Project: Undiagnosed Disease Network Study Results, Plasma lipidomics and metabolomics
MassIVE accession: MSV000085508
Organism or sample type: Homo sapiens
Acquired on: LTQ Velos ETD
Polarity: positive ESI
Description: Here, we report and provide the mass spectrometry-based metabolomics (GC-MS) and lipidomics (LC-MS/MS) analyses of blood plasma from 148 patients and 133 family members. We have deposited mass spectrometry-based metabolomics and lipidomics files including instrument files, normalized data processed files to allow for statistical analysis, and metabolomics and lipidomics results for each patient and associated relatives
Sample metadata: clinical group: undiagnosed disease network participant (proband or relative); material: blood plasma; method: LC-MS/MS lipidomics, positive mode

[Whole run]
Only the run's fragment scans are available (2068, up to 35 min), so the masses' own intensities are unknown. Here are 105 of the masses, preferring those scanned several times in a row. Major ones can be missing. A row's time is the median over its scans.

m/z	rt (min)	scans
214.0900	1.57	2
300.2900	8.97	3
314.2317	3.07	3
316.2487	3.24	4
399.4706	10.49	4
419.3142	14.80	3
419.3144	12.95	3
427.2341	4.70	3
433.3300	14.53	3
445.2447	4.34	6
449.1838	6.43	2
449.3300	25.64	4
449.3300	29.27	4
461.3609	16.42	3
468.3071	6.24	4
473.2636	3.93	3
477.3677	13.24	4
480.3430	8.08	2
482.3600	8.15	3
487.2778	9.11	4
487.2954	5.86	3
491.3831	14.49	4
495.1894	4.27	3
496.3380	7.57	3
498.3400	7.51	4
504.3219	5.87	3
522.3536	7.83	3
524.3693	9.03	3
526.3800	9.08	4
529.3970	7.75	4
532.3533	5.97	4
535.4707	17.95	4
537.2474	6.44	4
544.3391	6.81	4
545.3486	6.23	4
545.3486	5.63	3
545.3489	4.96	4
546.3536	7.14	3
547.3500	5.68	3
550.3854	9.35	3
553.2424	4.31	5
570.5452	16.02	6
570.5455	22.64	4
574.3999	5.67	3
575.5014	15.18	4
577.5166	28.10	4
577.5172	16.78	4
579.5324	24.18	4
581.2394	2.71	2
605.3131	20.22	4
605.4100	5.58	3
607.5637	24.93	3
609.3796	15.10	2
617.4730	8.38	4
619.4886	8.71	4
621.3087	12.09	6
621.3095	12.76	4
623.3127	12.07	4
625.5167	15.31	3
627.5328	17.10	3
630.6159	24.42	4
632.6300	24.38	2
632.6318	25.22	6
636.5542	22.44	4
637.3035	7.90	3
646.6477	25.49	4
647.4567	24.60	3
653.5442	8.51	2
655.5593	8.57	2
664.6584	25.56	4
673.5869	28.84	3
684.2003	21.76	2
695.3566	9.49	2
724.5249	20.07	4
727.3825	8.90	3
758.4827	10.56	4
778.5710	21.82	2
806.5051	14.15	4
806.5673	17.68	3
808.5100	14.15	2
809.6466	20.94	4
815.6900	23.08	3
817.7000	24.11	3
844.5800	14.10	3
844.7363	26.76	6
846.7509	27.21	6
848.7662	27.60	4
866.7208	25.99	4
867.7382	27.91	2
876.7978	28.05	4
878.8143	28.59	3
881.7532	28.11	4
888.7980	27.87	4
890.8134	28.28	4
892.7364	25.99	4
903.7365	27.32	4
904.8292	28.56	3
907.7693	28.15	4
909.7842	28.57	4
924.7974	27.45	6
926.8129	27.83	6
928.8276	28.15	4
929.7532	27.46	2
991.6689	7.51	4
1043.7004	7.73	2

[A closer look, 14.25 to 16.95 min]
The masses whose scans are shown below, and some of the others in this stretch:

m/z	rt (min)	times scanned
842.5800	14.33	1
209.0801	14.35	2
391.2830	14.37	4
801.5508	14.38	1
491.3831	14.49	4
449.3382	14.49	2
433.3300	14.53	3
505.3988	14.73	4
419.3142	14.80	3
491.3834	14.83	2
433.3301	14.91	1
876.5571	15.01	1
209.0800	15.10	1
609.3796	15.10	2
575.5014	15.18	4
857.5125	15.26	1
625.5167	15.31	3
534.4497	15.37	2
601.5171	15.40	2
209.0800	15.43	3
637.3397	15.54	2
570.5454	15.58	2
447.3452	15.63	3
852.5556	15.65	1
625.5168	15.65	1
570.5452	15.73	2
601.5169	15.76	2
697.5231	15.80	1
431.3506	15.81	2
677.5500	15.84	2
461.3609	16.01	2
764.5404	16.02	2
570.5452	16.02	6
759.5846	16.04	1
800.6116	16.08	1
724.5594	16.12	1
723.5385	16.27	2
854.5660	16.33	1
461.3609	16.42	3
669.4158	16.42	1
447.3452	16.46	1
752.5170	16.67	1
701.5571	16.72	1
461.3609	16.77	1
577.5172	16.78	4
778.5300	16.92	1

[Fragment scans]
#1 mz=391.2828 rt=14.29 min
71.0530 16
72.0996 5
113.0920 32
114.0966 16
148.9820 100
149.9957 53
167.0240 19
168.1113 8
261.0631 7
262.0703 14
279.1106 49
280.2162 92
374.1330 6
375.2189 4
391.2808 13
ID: Best ion formula, uncertain: C24H39O4+. This scan alone may not settle the call. Some main peaks are unassigned, so the spectrum may be mixed.

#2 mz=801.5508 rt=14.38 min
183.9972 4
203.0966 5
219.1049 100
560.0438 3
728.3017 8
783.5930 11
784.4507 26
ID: Best ion formula, uncertain: C48H73N4O6+. This scan alone may not settle the call.

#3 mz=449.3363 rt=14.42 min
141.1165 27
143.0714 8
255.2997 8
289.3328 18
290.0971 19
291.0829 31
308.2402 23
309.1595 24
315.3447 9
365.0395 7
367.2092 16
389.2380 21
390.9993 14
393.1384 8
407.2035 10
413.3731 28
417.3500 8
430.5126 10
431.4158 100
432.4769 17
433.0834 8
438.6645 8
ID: Best ion formula, uncertain: C26H45N2O4+. This scan alone may not settle the call. Some main peaks are unassigned, so the spectrum may be mixed.

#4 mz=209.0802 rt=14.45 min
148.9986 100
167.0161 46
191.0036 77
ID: The ion is C11H13O4+. This scan alone may not settle the call. Some main peaks are unassigned, so the spectrum may be mixed.

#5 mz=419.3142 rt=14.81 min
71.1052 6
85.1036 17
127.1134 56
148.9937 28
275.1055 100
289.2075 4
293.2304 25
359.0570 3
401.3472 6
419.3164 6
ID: Best ion formula, uncertain: C26H43O4+. This scan alone may not settle the call. Some main peaks are unassigned, so the spectrum may be mixed.

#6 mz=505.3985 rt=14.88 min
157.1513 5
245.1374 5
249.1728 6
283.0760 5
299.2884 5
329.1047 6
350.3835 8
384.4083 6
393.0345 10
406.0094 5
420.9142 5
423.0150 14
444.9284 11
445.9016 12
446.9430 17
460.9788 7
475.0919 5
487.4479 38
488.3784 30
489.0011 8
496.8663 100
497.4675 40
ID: Best ion formula, uncertain: C30H53N2O4+. This scan alone may not settle the call. Some main peaks are unassigned, so the spectrum may be mixed.

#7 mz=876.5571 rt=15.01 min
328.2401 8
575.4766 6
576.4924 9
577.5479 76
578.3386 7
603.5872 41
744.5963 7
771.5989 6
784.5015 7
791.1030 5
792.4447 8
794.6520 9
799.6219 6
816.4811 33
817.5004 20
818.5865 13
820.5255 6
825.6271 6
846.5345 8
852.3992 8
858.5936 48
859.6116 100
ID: Best ion formula, uncertain: C45H83NO13P+. This scan alone may not settle the call.

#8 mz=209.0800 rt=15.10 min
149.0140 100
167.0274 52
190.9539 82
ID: Best ion formula, uncertain: C11H13O4+. Some main peaks are unassigned, so the spectrum may be mixed.

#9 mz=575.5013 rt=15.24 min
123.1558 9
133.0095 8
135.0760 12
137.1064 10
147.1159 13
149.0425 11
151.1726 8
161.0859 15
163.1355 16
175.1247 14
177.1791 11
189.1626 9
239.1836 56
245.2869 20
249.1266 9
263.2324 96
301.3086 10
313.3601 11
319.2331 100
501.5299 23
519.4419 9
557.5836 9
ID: Best ion formula, uncertain: C37H67O4+.

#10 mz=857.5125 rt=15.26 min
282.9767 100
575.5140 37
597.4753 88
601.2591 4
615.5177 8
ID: Tentatively the lipid PI 34:2 (C43H79O13P, [M+Na]+).
Peak assignments:
615.5177 C36H71O7+

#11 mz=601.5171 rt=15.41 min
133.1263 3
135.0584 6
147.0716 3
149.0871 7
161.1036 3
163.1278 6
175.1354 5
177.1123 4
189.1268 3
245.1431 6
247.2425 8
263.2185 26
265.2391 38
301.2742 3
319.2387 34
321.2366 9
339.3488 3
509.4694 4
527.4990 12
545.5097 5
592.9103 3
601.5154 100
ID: Best ion formula, uncertain: C39H69O4+. This scan alone may not settle the call.

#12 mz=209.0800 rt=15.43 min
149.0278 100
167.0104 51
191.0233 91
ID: Best ion formula, uncertain: C11H13O4+. Some main peaks are unassigned, so the spectrum may be mixed.

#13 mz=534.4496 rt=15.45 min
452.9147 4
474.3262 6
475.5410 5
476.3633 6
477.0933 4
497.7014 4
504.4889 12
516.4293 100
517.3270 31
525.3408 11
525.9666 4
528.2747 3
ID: Best ion formula, uncertain: C33H60NO4+. This scan alone may not settle the call. Some main peaks are unassigned, so the spectrum may be mixed.

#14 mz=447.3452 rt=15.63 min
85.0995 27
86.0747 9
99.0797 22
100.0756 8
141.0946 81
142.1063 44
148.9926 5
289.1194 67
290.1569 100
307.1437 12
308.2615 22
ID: Best ion formula, uncertain: C28H47O4+. Some main peaks are unassigned, so the spectrum may be mixed.

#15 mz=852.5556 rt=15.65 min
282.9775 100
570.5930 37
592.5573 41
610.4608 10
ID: Best ion formula, uncertain: C43H83NO13P+. Another ion of the same compound would help confirm this.

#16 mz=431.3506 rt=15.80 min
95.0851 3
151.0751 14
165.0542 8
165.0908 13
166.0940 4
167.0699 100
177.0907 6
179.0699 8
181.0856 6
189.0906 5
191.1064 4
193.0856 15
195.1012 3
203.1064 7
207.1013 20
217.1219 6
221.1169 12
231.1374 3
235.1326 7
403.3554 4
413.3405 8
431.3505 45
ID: The ion is C28H47O3+.
Peak assignments:
151.0751 C9H11O2+
165.0542 C9H9O3+
165.0908 C10H13O2+
167.0699 C9H11O3+
177.0907 C11H13O2+
179.0699 C10H11O3+
181.0856 C10H13O3+
189.0906 C12H13O2+
193.0856 C11H13O3+
203.1064 C13H15O2+
207.1013 C12H15O3+
217.1219 C14H17O2+
221.1169 C13H17O3+
235.1326 C14H19O3+
413.3405 C28H45O2+ (loss of H2O)
431.3505 precursor

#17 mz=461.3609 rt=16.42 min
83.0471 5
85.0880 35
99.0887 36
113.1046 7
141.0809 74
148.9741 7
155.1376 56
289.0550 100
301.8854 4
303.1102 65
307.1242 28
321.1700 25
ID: Best ion formula, uncertain: C29H49O4+. This scan alone may not settle the call. Some main peaks are unassigned, so the spectrum may be mixed.

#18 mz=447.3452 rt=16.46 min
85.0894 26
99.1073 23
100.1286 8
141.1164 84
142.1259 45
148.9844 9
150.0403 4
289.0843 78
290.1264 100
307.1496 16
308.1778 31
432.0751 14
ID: Best ion formula, uncertain: C28H47O4+. This scan alone may not settle the call. Some main peaks are unassigned, so the spectrum may be mixed.

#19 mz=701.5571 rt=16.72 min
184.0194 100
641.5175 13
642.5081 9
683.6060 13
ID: The ion is C39H78N2O6P+. This scan alone may not settle the call.

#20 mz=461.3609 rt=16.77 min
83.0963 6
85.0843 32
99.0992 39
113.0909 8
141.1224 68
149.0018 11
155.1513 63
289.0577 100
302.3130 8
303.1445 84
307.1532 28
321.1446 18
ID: The ion is C29H49O4+. This scan alone may not settle the call. Some main peaks are unassigned, so the spectrum may be mixed.

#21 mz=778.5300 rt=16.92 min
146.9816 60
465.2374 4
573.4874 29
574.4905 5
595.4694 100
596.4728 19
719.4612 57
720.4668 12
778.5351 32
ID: Best ion formula, uncertain: C42H78NNaO8P+. Class: Glycerophospholipids.
Peak assignments:
146.9816 C2H5NaO4P+
573.4874 C37H65O4+
719.4612 C39H69NaO8P+ (loss of C3H9N)
778.5351 precursor

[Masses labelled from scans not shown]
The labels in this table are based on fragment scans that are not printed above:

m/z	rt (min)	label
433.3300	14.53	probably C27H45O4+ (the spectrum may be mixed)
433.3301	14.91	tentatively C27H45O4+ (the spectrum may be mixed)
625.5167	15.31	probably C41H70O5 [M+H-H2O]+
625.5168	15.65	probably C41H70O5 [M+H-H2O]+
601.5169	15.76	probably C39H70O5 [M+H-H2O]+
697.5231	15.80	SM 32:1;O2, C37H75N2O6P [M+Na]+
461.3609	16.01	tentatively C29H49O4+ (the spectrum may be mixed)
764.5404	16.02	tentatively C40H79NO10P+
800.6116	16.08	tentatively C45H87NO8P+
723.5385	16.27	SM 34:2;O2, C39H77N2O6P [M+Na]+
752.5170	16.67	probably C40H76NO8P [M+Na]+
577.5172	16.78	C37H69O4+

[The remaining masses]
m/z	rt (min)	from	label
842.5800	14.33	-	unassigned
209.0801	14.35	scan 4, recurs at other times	probably C11H13O4+ (the spectrum may be mixed) (perhaps background, or a peak's tail)
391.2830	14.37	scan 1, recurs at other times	tentatively C24H39O4+ (the spectrum may be mixed) (perhaps background, or a peak's tail)
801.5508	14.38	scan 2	tentatively C48H73N4O6+
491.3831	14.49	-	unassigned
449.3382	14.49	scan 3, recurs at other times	tentatively C26H45N2O4+ (the spectrum may be mixed) (perhaps background, or a peak's tail)
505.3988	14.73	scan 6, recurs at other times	tentatively C30H53N2O4+ (the spectrum may be mixed) (perhaps background, or a peak's tail)
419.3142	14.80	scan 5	tentatively C26H43O4+ (the spectrum may be mixed)
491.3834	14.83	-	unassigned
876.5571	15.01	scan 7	tentatively C45H83NO13P+
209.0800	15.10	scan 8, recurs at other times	tentatively C11H13O4+ (the spectrum may be mixed) (perhaps background, or a peak's tail)
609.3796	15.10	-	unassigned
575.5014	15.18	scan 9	tentatively C37H67O4+
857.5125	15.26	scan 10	tentatively PI 34:2, C43H79O13P [M+Na]+
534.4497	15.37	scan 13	tentatively C33H60NO4+ (the spectrum may be mixed)
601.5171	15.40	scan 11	tentatively C39H69O4+
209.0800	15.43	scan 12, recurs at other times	tentatively C11H13O4+ (the spectrum may be mixed) (perhaps background, or a peak's tail)
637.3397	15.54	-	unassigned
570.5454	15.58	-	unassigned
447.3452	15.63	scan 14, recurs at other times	tentatively C28H47O4+ (the spectrum may be mixed) (perhaps background, or a peak's tail)
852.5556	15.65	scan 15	tentatively C43H83NO13P+
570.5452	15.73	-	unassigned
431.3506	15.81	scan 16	C28H47O3+
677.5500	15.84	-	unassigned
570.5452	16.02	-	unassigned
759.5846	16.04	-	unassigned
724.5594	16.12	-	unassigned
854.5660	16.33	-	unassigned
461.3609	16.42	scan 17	tentatively C29H49O4+ (the spectrum may be mixed)
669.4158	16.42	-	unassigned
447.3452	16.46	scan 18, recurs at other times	tentatively C28H47O4+ (the spectrum may be mixed) (perhaps background, or a peak's tail)
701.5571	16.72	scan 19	probably C39H78N2O6P+
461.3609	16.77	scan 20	probably C29H49O4+ (the spectrum may be mixed)
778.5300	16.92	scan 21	tentatively C42H78NNaO8P+